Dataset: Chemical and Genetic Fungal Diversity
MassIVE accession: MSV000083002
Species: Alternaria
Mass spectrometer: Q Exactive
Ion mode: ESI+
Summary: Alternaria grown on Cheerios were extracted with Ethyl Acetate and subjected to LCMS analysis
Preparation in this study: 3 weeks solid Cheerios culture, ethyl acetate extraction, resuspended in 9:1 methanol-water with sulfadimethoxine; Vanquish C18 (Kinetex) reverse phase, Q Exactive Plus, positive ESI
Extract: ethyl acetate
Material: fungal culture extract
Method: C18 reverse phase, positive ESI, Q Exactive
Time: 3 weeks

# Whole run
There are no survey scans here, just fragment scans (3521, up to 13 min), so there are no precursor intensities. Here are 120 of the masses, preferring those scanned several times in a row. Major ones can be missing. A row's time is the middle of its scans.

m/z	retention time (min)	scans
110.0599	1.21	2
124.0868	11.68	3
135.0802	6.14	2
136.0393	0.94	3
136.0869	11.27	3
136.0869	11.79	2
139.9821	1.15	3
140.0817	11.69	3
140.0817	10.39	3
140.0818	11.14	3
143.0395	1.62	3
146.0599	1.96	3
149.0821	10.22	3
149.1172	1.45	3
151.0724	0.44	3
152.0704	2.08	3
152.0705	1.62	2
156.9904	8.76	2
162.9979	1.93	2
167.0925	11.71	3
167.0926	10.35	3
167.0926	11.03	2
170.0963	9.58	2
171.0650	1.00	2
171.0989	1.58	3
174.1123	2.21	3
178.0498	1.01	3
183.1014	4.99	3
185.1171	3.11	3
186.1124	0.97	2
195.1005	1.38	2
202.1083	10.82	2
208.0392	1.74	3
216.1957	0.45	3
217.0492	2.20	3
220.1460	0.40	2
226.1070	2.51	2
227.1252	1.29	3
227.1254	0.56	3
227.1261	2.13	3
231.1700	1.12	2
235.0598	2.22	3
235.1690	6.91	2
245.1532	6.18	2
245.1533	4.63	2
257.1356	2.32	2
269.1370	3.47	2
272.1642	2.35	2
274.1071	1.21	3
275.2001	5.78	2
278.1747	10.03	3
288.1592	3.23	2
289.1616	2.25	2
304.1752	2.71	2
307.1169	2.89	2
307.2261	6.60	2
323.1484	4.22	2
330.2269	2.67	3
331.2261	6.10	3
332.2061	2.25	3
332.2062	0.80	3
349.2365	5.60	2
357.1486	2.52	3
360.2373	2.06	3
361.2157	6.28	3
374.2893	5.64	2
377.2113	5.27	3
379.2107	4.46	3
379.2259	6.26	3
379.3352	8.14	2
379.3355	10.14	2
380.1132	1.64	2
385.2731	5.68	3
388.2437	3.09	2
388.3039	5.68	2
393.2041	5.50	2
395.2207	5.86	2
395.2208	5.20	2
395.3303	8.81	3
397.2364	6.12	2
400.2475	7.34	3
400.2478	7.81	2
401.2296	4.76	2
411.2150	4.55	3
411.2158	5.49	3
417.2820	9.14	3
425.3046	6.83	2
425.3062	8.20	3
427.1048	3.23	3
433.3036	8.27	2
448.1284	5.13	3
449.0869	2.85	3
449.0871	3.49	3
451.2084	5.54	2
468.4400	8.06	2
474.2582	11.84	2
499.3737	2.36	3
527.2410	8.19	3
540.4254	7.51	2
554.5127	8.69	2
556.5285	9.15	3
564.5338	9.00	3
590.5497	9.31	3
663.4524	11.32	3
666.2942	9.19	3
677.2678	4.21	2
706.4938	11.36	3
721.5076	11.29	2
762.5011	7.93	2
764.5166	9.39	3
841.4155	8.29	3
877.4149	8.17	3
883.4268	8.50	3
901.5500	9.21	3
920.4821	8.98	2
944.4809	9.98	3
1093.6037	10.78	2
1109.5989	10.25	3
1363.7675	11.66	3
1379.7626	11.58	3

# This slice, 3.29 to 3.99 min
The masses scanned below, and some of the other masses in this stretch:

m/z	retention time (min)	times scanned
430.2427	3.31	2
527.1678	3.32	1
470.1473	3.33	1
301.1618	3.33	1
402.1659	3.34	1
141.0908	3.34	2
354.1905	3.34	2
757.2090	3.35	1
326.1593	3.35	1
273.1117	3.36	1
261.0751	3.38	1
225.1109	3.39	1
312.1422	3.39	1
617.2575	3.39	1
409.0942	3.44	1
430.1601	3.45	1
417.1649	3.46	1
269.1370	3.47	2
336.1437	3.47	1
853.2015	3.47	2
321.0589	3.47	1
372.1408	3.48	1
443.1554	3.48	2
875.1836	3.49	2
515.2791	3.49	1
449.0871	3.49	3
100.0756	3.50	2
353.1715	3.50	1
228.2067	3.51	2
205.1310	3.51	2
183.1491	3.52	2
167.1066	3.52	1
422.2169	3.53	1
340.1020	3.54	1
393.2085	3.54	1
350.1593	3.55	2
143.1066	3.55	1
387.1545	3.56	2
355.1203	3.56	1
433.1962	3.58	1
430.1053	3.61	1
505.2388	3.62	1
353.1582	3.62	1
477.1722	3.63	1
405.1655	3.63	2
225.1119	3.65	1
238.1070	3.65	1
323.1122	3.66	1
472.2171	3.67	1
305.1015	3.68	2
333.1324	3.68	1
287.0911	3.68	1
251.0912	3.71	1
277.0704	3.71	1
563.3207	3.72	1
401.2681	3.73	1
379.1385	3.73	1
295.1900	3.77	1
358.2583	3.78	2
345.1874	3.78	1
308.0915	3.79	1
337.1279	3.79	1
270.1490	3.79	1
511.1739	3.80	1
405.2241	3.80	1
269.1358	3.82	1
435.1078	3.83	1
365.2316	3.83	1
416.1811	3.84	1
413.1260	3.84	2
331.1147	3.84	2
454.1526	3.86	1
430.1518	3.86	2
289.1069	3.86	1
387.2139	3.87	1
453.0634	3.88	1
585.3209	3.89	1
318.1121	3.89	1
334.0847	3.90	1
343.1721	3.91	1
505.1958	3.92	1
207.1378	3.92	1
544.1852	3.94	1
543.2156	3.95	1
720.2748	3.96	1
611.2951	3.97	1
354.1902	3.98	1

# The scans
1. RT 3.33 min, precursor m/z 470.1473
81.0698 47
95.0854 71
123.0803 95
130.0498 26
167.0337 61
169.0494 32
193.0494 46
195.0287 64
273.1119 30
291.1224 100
Ion C21H28NO9S+, likely [M+H]+ of C21H27NO9S; structure open. (p = 0.99). Class: Carboxylic acids and derivatives.
Possible structures for C21H27NO9S [M+H]+ (probability):
  CC(=O)NC(CS(=O)C1CCCC(C)OC(=O)Cc2cc(O)cc(O)c2C(=O)C1)C(=O)O (in silico), p=21%
  other, p=79%
Assigned peaks:
  81.0698 = C6H9+
  95.0854 = C7H11+
  123.0803 = C8H11O+
  130.0498 = C5H8NO3+
  167.0337 = C8H7O4+
  169.0494 = C8H9O4+
  193.0494 = C10H9O4+
  195.0287 = C9H7O5+
  273.1119 = C16H17O4+
  291.1224 = C16H19O5+

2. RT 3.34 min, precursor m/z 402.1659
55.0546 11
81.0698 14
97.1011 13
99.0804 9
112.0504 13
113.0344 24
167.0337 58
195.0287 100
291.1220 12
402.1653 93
Low-mass fragments fit 113.0344 C4H5N2O2+, 112.0504 C4H6N3O+, 99.0804 C6H11O+, 97.1011 C7H13+, 81.0698 C6H9+, 55.0546 C4H7+. Tentative formulas, best first: C20H24N3O6+ 0.28. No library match.

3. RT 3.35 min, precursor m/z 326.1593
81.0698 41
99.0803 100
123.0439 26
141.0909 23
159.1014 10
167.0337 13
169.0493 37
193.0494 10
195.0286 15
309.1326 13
Tentatively 11-Hydroxycurvularin, CC1CCCC(O)CC(=O)c2c(O)cc(O)cc2CC(=O)O1 (C16H20O6, [M+NH4]+). (p = 0.52).
Possible structures for C16H20O6 [M+NH4]+ (probability):
  11-Hydroxycurvularin, CC1CCCC(O)CC(=O)c2c(O)cc(O)cc2CC(=O)O1, p=52%
  Sumalactone A, CC(O)CC1CCCC(=O)c2c(O)cc(O)cc2CC(=O)O1, p=4%
  Curvulone C, CC1CCCC(CC(=O)c2c(O)cc(O)cc2CC(=O)O)O1, p=3%
  other, p=41%
Assigned peaks:
  81.0698 = C6H9+
  99.0803 = C6H11O+
  123.0439 = C7H7O2+
  141.0909 = C8H13O2+
  159.1014 = C8H15O3+
  167.0337 = C8H7O4+
  169.0493 = C8H9O4+
  193.0494 = C10H9O4+
  195.0286 = C9H7O5+
  309.1326 = C16H21O6+ (NH3 lost)

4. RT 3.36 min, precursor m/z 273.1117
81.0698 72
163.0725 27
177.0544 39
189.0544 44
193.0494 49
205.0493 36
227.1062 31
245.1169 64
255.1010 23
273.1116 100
The ion is C16H17O4+. (p = 1.00).
Assigned peaks:
  81.0698 = C6H9+
  177.0544 = C10H9O3+ (C6H8O lost)
  189.0544 = C11H9O3+ (C5H8O lost)
  193.0494 = C10H9O4+ (C6H8 lost)
  205.0493 = C11H9O4+ (C5H8 lost)
  227.1062 = C15H15O2+ (CH2O2 lost)
  245.1169 = C15H17O3+ (CO lost)
  255.1010 = C16H15O3+ (H2O lost)
  273.1116 = C16H17O4+ (precursor)

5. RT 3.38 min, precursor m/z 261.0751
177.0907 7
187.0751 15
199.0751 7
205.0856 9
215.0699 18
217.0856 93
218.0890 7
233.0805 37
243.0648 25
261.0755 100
Ion C14H13O5+, likely [M+H]+ of C14H12O5; structure open. (p = 0.90).
Possible structures (probability):
  1-deoxyrubralactone, COc1cc(O)c2c(=O)oc3c(c2c1)C(C)CC3=O as [M+H]+, p=19%
  Alternarienonic acid, COc1cc(O)c(C(=O)O)c(C2=C(C)CC(O)C2=O)c1 as [M+H-H2O]+, p=7%
  other, p=74%
Assigned peaks:
  177.0907 = C11H13O2+ (C3O3 lost)
  187.0751 = C12H11O2+ (C2H2O3 lost)
  199.0751 = C13H11O2+ (CH2O3 lost)
  205.0856 = C12H13O3+ (C2O2 lost)
  215.0699 = C13H11O3+ (CH2O2 lost)
  217.0856 = C13H13O3+ (CO2 lost)
  233.0805 = C13H13O4+ (CO lost)
  243.0648 = C14H11O4+ (H2O lost)
  261.0755 = C14H13O5+ (precursor)

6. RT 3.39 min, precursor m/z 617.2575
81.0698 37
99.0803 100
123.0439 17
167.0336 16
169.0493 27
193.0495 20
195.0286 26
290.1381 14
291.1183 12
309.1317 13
Appears at about the same time as scan 3, and the two masses fit one molecule, C16H20O6, as [M+NH4]+ there and [2M+H]+ here. So this ion is probably C32H41O12+.
Assigned peaks:
  81.0698 = C6H9+
  99.0803 = C6H11O+
  123.0439 = C7H7O2+
  167.0336 = C8H7O4+
  169.0493 = C8H9O4+
  193.0495 = C10H9O4+
  195.0286 = C9H7O5+

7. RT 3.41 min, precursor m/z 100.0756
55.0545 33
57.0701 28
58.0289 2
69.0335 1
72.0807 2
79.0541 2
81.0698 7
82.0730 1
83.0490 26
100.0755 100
The ion is C5H10NO+. (p = 1.00).
Assigned peaks:
  55.0545 = C4H7+ (CH3NO lost)
  57.0701 = C4H9+ (HNCO lost)
  58.0289 = C2H4NO+ (C3H6 lost)
  69.0335 = C4H5O+ (CH5N lost)
  72.0807 = C4H10N+ (CO lost)
  83.0490 = C5H7O+ (NH3 lost)
  100.0755 = C5H10NO+ (precursor)

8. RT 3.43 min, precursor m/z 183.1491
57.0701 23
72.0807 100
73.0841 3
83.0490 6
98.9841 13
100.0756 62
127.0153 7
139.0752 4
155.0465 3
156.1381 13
The ion is C10H19N2O+. (p = 1.00).
Assigned peaks:
  57.0701 = C4H9+
  72.0807 = C4H10N+
  83.0490 = C5H7O+
  100.0756 = C5H10NO+ (C5H9N lost)
  156.1381 = C9H18NO+ (HCN lost)

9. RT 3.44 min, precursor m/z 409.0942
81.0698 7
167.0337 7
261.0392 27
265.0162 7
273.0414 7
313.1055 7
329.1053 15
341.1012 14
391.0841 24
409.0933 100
The ion is C19H21O8S+. This ion alone may not settle the call. (p = 0.94).
Assigned peaks:
  81.0698 = C6H9+
  167.0337 = C8H7O4+
  261.0392 = C13H9O6+
  265.0162 = C12H9O5S+
  273.0414 = C11H13O6S+
  341.1012 = C19H17O6+
  391.0841 = C19H19O7S+ (H2O lost)
  409.0933 = C19H21O8S+ (precursor)

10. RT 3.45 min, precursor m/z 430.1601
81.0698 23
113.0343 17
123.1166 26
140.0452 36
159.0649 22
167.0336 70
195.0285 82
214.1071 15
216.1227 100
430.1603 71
Tentative formulas, best first: C21H24N3O7+ 0.76. The first would be C21H23N3O7 as [M+H]+. Under C21H24N3O7+: fragments: 216.1227 C10H18NO4+, 214.1071 C10H16NO4+, 195.0285 C9H7O5+, 167.0336 C8H7O4+, 159.0649 C7H11O4+, 140.0452 C5H6N3O2+, 123.1166 C9H15+, 113.0343 C4H5N2O2+, 81.0698 C6H9+. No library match.

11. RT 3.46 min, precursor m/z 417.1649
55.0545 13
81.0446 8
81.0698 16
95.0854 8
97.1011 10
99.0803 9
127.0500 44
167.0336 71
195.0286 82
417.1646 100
Ion C21H25N2O7+, likely [M+H]+ of C21H24N2O7; structure open. (p = 0.97).
Assigned peaks:
  55.0545 = C4H7+
  81.0446 = C4H5N2+
  81.0698 = C6H9+
  95.0854 = C7H11+
  97.1011 = C7H13+
  99.0803 = C6H11O+
  127.0500 = C5H7N2O2+
  167.0336 = C8H7O4+
  195.0286 = C9H7O5+
  417.1646 = C21H25N2O7+ (precursor)

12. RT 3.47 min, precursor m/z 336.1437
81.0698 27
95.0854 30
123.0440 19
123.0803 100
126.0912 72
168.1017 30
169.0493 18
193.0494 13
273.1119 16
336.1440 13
The ion is C17H22NO6+. (p = 0.93).
Assigned peaks:
  81.0698 = C6H9+
  95.0854 = C7H11+
  123.0440 = C7H7O2+
  123.0803 = C8H11O+
  126.0912 = C7H12NO+
  168.1017 = C9H14NO2+
  169.0493 = C8H9O4+
  193.0494 = C10H9O4+
  273.1119 = C16H17O4+ (CH5NO2 lost)
  336.1440 = C17H22NO6+ (precursor)

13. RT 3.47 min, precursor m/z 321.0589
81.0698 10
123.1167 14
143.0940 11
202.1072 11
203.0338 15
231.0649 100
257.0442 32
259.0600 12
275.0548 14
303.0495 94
Tentative: alternarian acid (C15H12O8, [M+H]+), COc1cc(O)c(C(=O)O)c(-c2c(C)cc(C(=O)O)oc2=O)c1, or a close isomer.
Assigned peaks:
  231.0649 = C13H11O4+ (C2H2O4 lost)
  257.0442 = C14H9O5+ (CH2O2 + H2O lost)
  259.0600 = C14H11O5+ (CH2O3 lost)
  275.0548 = C14H11O6+ (CH2O2 lost)
  303.0495 = C15H11O7+ (H2O lost)

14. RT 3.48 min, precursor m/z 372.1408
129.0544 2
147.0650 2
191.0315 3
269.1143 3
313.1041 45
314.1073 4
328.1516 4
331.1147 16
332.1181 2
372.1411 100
Ion C18H23NNaO6+, likely [M+Na]+ of C18H23NO6; structure open. (p = 0.97).
Assigned peaks:
  129.0544 = C6H9O3+
  147.0650 = C6H11O4+
  191.0315 = C8H8NaO4+
  269.1143 = C15H18NaO3+
  313.1041 = C16H18NaO5+ (C2H5NO lost)
  328.1516 = C17H23NNaO4+ (CO2 lost)
  331.1147 = C16H20NaO6+ (C2H3N lost)
  372.1411 = C18H23NNaO6+ (precursor)

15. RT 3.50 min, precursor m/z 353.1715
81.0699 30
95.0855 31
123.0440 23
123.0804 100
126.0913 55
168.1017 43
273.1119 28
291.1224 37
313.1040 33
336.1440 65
Ion C17H25N2O6+, likely [M+NH4]+ of C17H21NO6; structure open. (p = 0.97).
Possible structures for C17H21NO6 [M+NH4]+ (probability):
  CC1CCCC(NC=O)CC(=O)c2c(O)cc(O)cc2CC(=O)O1 (in silico), p=19%
  other, p=81%
Assigned peaks:
  81.0699 = C6H9+
  95.0855 = C7H11+
  123.0440 = C7H7O2+
  123.0804 = C8H11O+
  126.0913 = C7H12NO+
  168.1017 = C9H14NO2+
  273.1119 = C16H17O4+
  291.1224 = C16H19O5+ (CH6N2O lost)
  336.1440 = C17H22NO6+ (NH3 lost)

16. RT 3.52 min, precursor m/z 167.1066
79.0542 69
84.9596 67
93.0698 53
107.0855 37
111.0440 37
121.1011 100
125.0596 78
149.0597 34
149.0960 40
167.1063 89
The ion is C10H15O2+. (p = 1.00).
Assigned peaks:
  79.0542 = C6H7+ (C4H8O2 lost)
  93.0698 = C7H9+ (C3H6O2 lost)
  107.0855 = C8H11+ (C2H4O2 lost)
  111.0440 = C6H7O2+ (C4H8 lost)
  121.1011 = C9H13+ (CH2O2 lost)
  125.0596 = C7H9O2+ (C3H6 lost)
  149.0960 = C10H13O+ (H2O lost)
  167.1063 = C10H15O2+ (precursor)

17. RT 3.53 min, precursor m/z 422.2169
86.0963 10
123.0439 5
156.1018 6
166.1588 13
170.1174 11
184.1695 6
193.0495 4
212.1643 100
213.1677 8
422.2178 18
The ion is C22H32NO7+. (p = 0.95).
Possible structures for C22H31NO7 [M+H]+ (probability):
  CCC(C)C(NC1CCCC(C)OC(=O)Cc2cc(O)cc(O)c2C(=O)C1)C(=O)O (in silico), p=6%
  CC(C)CC(NC1CCCC(C)OC(=O)Cc2cc(O)cc(O)c2C(=O)C1)C(=O)O (in silico), p=4%
  other, p=90%
Assigned peaks:
  86.0963 = C5H12N+
  123.0439 = C7H7O2+
  156.1018 = C8H14NO2+
  166.1588 = C11H20N+
  170.1174 = C9H16NO2+
  184.1695 = C11H22NO+
  193.0495 = C10H9O4+
  212.1643 = C12H22NO2+
  422.2178 = C22H32NO7+ (precursor)

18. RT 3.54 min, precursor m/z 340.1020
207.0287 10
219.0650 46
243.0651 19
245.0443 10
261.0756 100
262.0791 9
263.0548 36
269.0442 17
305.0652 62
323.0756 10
Ion C15H18NO8+, likely [M+NH4]+ of C15H14O8; structure open. (p = 0.99).
Possible structures for C15H14O8 [M+NH4]+ (probability):
  COc1cc(O)c(C(=O)O)c(C2=CC(=O)OC2(C)CC(=O)O)c1, p=30%
  COc1cc(O)c2c(c1)C1(CC(=O)O)OC(=O)CC1(C)OC2=O, p=16%
  COc1cc(O)c2c(c1)C(=CC(=O)O)C(C)(CC(=O)O)OC2=O, p=14%
  COc1cc(O)c2c(c1)C1(CC(=O)OC1(C)CC(=O)O)OC2=O, p=6%
  other, p=34%
Assigned peaks:
  207.0287 = C10H7O5+
  219.0650 = C12H11O4+
  243.0651 = C14H11O4+
  245.0443 = C13H9O5+
  261.0756 = C14H13O5+ (CH5NO3 lost)
  263.0548 = C13H11O6+ (C2H7NO2 lost)
  269.0442 = C15H9O5+
  305.0652 = C15H13O7+ (H2O + NH3 lost)
  323.0756 = C15H15O8+ (NH3 lost)

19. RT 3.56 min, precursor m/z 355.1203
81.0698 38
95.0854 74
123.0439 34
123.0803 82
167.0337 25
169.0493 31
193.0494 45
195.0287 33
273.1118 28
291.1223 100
Likely calcium adduct ion: CaC11H27N2O6S+. (p = 0.52)

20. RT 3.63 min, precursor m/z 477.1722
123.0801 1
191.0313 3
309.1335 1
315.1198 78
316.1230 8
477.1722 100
Ion C22H30NaO10+, likely [M+Na]+ of C22H30O10; structure open. (p = 0.98). Class: Organooxygen compounds.
Assigned peaks:
  191.0313 = C8H8NaO4+
  315.1198 = C16H20NaO5+
  477.1722 = C22H30NaO10+ (precursor)

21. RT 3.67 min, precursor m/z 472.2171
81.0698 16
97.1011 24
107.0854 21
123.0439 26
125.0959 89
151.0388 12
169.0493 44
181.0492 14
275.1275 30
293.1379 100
Comes out with scan 20, and the two masses fit one molecule, C22H30O10, as [M+Na]+ there and [M+NH4]+ here. The ion is then C22H34NO10+.
Assigned peaks:
  81.0698 = C6H9+
  97.1011 = C7H13+
  107.0854 = C8H11+
  123.0439 = C7H7O2+
  125.0959 = C8H13O+
  151.0388 = C8H7O3+
  169.0493 = C8H9O4+
  181.0492 = C9H9O4+
  275.1275 = C16H19O4+
  293.1379 = C16H21O5+

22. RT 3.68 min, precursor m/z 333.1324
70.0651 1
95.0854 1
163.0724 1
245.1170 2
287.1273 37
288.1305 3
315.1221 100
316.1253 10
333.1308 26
The ion is C18H21O6+. (p = 0.99).
Assigned peaks:
  287.1273 = C17H19O4+ (CH2O2 lost)
  315.1221 = C18H19O5+ (H2O lost)
  333.1308 = C18H21O6+ (precursor)

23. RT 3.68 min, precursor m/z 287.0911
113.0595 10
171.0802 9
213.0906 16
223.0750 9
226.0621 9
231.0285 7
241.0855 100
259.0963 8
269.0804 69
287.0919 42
Tentative composition C16H15O5+. (p = 0.72).
Assigned peaks:
  113.0595 = C6H9O2+
  171.0802 = C12H11O+
  213.0906 = C14H13O2+ (C2H2O3 lost)
  223.0750 = C15H11O2+ (CH2O2 + H2O lost)
  231.0285 = C12H7O5+ (C4H8 lost)
  241.0855 = C15H13O3+ (CH2O2 lost)
  259.0963 = C15H15O4+ (CO lost)
  269.0804 = C16H13O4+ (H2O lost)
  287.0919 = C16H15O5+ (precursor)

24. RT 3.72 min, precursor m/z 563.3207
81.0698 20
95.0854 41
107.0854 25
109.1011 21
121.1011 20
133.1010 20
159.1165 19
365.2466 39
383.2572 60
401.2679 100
Ion C31H47O9+, likely [M+H]+ of C31H46O9; structure open. (p = 0.94).
Assigned peaks:
  81.0698 = C6H9+
  95.0854 = C7H11+
  107.0854 = C8H11+
  109.1011 = C8H13+
  121.1011 = C9H13+
  133.1010 = C10H13+
  159.1165 = C12H15+
  365.2466 = C25H33O2+
  383.2572 = C25H35O3+
  401.2679 = C25H37O4+

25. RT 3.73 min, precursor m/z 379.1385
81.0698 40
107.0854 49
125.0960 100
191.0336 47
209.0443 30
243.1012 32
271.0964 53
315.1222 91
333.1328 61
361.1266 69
The ion is C19H23O8+. (p = 1.00).
Assigned peaks:
  81.0698 = C6H9+
  107.0854 = C8H11+
  125.0960 = C8H13O+
  191.0336 = C10H7O4+
  209.0443 = C10H9O5+
  243.1012 = C15H15O3+
  271.0964 = C16H15O4+
  315.1222 = C18H19O5+ (CH2O2 + H2O lost)
  333.1328 = C18H21O6+ (CH2O2 lost)
  361.1266 = C19H21O7+ (H2O lost)

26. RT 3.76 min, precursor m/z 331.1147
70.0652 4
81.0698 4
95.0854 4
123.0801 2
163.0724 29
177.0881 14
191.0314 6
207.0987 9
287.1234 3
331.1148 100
Low-mass fragments fit 123.0801 C8H11O+, 95.0854 C7H11+, 81.0698 C6H9+, 70.0652 C4H8N+. No confident formula. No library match.

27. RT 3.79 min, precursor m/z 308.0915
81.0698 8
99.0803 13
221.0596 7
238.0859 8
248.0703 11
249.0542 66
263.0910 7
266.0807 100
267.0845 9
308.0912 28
Ion C18H14NO4+, likely [M+H]+ of C18H13NO4; structure open. (p = 0.73).
Assigned peaks:
  221.0596 = C15H9O2+ (C3H5NO2 lost)
  238.0859 = C15H12NO2+ (C3H2O2 lost)
  248.0703 = C16H10NO2+ (C2H4O2 lost)
  249.0542 = C16H9O3+ (C2H5NO lost)
  266.0807 = C16H12NO3+ (C2H2O lost)
  308.0912 = C18H14NO4+ (precursor)

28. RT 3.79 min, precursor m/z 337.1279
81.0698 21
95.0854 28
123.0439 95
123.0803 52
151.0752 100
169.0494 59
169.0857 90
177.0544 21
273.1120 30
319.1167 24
Ion C17H21O7+, likely [M+H]+ of C17H20O7; structure open. (p = 0.95).
Assigned peaks:
  81.0698 = C6H9+
  95.0854 = C7H11+
  123.0439 = C7H7O2+
  123.0803 = C8H11O+
  151.0752 = C9H11O2+
  169.0494 = C8H9O4+
  169.0857 = C9H13O3+
  177.0544 = C10H9O3+
  273.1120 = C16H17O4+ (CH2O2 + H2O lost)
  319.1167 = C17H19O6+ (H2O lost)

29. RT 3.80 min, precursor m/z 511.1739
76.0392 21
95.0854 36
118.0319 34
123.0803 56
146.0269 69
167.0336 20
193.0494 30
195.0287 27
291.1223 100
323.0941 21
Ion C23H31N2O9S+, likely [M+H]+ of C23H30N2O9S; structure open. (p = 0.93).
Possible structures for C23H30N2O9S [M+H]+ (probability):
  CC(=O)NC(CSC1CCCC(C)OC(=O)Cc2cc(O)cc(O)c2C(=O)C1)C(=O)NCC(=O)O (in silico), p=22%
  other, p=78%
Assigned peaks:
  76.0392 = C2H6NO2+
  95.0854 = C7H11+
  118.0319 = C4H8NOS+
  123.0803 = C8H11O+
  146.0269 = C5H8NO2S+
  167.0336 = C8H7O4+
  193.0494 = C10H9O4+
  195.0287 = C9H7O5+
  291.1223 = C16H19O5+
  323.0941 = C16H19O5S+

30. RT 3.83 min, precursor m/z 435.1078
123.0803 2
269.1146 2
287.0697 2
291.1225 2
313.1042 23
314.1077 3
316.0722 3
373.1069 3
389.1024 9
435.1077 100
[M+Na]+ of C19H24O8S; probably Sumalarin C, CC1CCCC(SCC(O)C(=O)O)CC(=O)c2c(O)cc(O)cc2CC(=O)O1 or a near isomer. (p = 0.87). Class: Macrolides and analogues.
Possible structures for C19H24O8S [M+Na]+ (probability):
  Sumalarin C, CC1CCCC(SCC(O)C(=O)O)CC(=O)c2c(O)cc(O)cc2CC(=O)O1, p=36%
  other, p=64%
Assigned peaks:
  123.0803 = C8H11O+
  269.1146 = C15H18NaO3+
  291.1225 = C16H19O5+
  313.1042 = C16H18NaO5+
  373.1069 = C18H22NaO5S+ (CH2O3 lost)
  389.1024 = C18H22NaO6S+ (CH2O2 lost)
  435.1077 = C19H24NaO8S+ (precursor)

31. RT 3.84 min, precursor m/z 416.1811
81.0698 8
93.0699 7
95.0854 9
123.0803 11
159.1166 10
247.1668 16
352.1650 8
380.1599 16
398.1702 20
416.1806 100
Tentative composition C21H26N3O6+. (p = 0.76).
Assigned peaks:
  81.0698 = C6H9+
  93.0699 = C7H9+
  95.0854 = C7H11+
  123.0803 = C8H11O+
  159.1166 = C12H15+
  247.1668 = C14H21N3O+•
  352.1650 = C20H22N3O3+ (CH2O2 + H2O lost)
  380.1599 = C21H22N3O4+ (2 H2O lost)
  398.1702 = C21H24N3O5+ (H2O lost)
  416.1806 = C21H26N3O6+ (precursor)

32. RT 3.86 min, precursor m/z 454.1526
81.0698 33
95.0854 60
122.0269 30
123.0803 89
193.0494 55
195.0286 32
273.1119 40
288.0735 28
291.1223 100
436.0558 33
Ion C21H28NO8S+, likely [M+H]+ of C21H27NO8S; structure open. (p = 0.94). Class: Carboxylic acids and derivatives.
Possible structures for C21H27NO8S [M+H]+ (probability):
  CC(=O)NC(CSC1CCCC(C)OC(=O)Cc2cc(O)cc(O)c2C(=O)C1)C(=O)O (in silico), p=20%
  other, p=80%
Assigned peaks:
  81.0698 = C6H9+
  95.0854 = C7H11+
  122.0269 = C3H8NO2S+
  123.0803 = C8H11O+
  193.0494 = C10H9O4+
  195.0286 = C9H7O5+
  273.1119 = C16H17O4+
  288.0735 = C8H18NO8S+
  291.1223 = C16H19O5+

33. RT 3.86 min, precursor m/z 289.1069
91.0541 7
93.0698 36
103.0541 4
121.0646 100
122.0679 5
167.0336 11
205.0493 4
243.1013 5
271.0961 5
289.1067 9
The ion is C16H17O5+. (p = 1.00).
Assigned peaks:
  91.0541 = C7H7+
  93.0698 = C7H9+
  121.0646 = C8H9O+
  167.0336 = C8H7O4+
  205.0493 = C11H9O4+ (C5H8O lost)
  243.1013 = C15H15O3+ (CH2O2 lost)
  271.0961 = C16H15O4+ (H2O lost)
  289.1067 = C16H17O5+ (precursor)

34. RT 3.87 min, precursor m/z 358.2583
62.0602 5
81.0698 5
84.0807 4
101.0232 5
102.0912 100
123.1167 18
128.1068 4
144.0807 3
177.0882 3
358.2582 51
Tentative composition C19H36NO5+. (p = 0.61).
Possible structures for C19H35NO5 [M+H]+ (probability):
  CCCCOC(=O)CCC(=O)OC1CC(C)(C)N(CCO)C(C)(C)C1 (in silico), p=12%
  other, p=88%
Assigned peaks:
  62.0602 = C2H8NO+
  81.0698 = C6H9+
  101.0232 = C4H5O3+
  102.0912 = C5H12NO+
  123.1167 = C9H15+
  128.1068 = C7H14NO+
  358.2582 = C19H36NO5+ (precursor)

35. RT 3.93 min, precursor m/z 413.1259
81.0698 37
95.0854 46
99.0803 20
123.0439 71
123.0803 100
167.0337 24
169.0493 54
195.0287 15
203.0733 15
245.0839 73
Elutes with scan 30, and the two masses fit one molecule, C19H24O8S, as [M+Na]+ there and [M+H]+ here. That would make the ion C19H25O8S+.
Possible structures for C19H24O8S [M+H]+ (probability):
  Sumalarin C, CC1CCCC(SCC(O)C(=O)O)CC(=O)c2c(O)cc(O)cc2CC(=O)O1, p=24%
  other, p=76%
Assigned peaks:
  81.0698 = C6H9+
  95.0854 = C7H11+
  99.0803 = C6H11O+
  123.0439 = C7H7O2+
  123.0803 = C8H11O+
  167.0337 = C8H7O4+
  169.0493 = C8H9O4+
  195.0287 = C9H7O5+
  203.0733 = C9H15O3S+
  245.0839 = C11H17O4S+

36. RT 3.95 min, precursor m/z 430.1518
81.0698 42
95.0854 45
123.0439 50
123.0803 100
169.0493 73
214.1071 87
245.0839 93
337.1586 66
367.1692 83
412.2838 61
Comes out with scan 30, and the two masses fit one molecule, C19H24O8S, as [M+Na]+ there and [M+NH4]+ here. So this ion is probably C19H28NO8S+.
Assigned peaks:
  81.0698 = C6H9+
  95.0854 = C7H11+
  123.0439 = C7H7O2+
  123.0803 = C8H11O+
  169.0493 = C8H9O4+
  214.1071 = C10H16NO4+
  245.0839 = C11H17O4S+

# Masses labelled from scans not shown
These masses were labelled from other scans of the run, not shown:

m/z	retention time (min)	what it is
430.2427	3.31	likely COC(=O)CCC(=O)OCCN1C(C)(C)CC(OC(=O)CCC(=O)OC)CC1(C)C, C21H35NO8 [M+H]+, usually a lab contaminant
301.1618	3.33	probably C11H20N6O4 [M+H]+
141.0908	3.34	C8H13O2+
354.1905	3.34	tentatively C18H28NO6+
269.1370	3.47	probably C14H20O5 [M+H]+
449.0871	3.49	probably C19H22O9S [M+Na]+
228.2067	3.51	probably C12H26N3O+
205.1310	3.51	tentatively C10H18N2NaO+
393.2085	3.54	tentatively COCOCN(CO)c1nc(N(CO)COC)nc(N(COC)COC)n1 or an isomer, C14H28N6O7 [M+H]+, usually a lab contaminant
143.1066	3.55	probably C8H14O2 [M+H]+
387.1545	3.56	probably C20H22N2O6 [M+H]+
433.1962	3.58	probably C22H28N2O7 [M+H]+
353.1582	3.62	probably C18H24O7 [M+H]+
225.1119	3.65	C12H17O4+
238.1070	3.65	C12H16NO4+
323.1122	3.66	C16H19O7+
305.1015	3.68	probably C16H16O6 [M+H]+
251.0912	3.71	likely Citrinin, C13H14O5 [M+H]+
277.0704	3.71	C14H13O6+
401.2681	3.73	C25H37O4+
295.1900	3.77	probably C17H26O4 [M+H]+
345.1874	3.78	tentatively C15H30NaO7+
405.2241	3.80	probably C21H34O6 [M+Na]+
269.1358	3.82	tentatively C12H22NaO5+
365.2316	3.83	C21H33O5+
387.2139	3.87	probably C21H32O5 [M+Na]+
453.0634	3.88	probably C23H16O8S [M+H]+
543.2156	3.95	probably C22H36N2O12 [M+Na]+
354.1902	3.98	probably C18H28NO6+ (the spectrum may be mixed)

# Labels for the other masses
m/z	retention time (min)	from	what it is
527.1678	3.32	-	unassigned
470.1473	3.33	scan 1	probably C21H27NO9S [M+H]+
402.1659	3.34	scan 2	unassigned
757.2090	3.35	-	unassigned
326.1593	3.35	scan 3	tentatively 11-Hydroxycurvularin, C16H20O6 [M+NH4]+
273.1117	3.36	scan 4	C16H17O4+
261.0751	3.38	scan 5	probably C14H12O5 [M+H]+
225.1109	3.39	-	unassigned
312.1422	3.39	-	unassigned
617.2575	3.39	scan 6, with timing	probably [2M+H]+ of the molecule that gives 326.1593 (tentatively 11-Hydroxycurvularin)
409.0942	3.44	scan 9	probably C19H21O8S+
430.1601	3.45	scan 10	unassigned
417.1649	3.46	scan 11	probably C21H24N2O7 [M+H]+
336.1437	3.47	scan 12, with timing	probably [M+H]+ of the molecule that gives 353.1715 (C17H21NO6)
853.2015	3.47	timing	probably [2M+H]+ of the molecule that gives 449.0871 (C19H22O9S)
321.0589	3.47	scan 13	tentatively alternarian acid or an isomer, C15H12O8 [M+H]+
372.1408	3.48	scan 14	probably C18H23NO6 [M+Na]+
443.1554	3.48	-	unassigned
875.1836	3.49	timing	probably [2M+Na]+ of the molecule that gives 449.0871 (C19H22O9S)
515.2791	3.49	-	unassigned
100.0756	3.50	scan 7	C5H10NO+
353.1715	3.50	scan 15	probably C17H21NO6 [M+NH4]+
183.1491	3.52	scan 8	C10H19N2O+
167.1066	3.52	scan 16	C10H15O2+
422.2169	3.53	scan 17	C22H32NO7+
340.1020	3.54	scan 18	probably C15H14O8 [M+NH4]+
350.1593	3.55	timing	probably [M+H]+ of the molecule that gives 372.1408 (C18H23NO6)
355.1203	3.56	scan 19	probably a calcium adduct ion
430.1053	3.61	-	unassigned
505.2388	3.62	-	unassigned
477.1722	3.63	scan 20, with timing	probably [M+Na]+ of the molecule that gives 472.2171 (C22H30O10)
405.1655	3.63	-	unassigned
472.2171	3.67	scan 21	probably C22H30O10 [M+NH4]+
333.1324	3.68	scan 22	C18H21O6+
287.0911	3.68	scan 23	tentatively C16H15O5+
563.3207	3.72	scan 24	probably C31H46O9 [M+H]+
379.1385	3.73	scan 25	C19H23O8+
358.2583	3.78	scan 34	tentatively C19H36NO5+
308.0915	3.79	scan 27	probably C18H13NO4 [M+H]+
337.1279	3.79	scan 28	probably C17H20O7 [M+H]+
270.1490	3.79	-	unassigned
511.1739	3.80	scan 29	probably C23H30N2O9S [M+H]+
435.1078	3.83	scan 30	likely Sumalarin C or an isomer, C19H24O8S [M+Na]+
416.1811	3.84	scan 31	tentatively C21H26N3O6+
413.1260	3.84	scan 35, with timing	probably [M+H]+ of the molecule that gives 435.1078 (likely Sumalarin C or an isomer)
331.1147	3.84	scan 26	unassigned
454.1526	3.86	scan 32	probably C21H27NO8S [M+H]+
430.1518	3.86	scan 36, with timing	probably [M+NH4]+ of the molecule that gives 435.1078 (likely Sumalarin C or an isomer)
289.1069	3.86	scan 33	C16H17O5+
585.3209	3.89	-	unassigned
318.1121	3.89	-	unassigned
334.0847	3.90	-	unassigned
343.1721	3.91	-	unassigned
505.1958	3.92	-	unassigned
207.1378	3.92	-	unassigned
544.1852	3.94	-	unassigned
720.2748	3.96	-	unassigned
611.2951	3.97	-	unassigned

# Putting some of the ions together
- At 3.35 min, 2 masses probably come from one molecule, tentatively 11-Hydroxycurvularin (C16H20O6): 326.1593 [M+NH4]+ and 617.2575 [2M+H]+.
- At 3.48 min, 2 masses probably come from one molecule, C18H23NO6: 372.1408 [M+Na]+ and 350.1593 [M+H]+.
- At 3.49 min, 3 masses probably come from one molecule, C19H22O9S: 449.0871 [M+Na]+, 853.2015 [2M+H]+ and 875.1836 [2M+Na]+.
- At 3.50 min, 2 masses probably come from one molecule, C17H21NO6: 353.1715 [M+NH4]+ and 336.1437 [M+H]+.
- At 3.67 min, 2 masses probably come from one molecule, C22H30O10: 472.2171 [M+NH4]+ and 477.1722 [M+Na]+.
- At 3.83 min, 3 masses probably come from one molecule, likely Sumalarin C or an isomer (C19H24O8S): 435.1078 [M+Na]+, 413.1260 [M+H]+ and 430.1518 [M+NH4]+.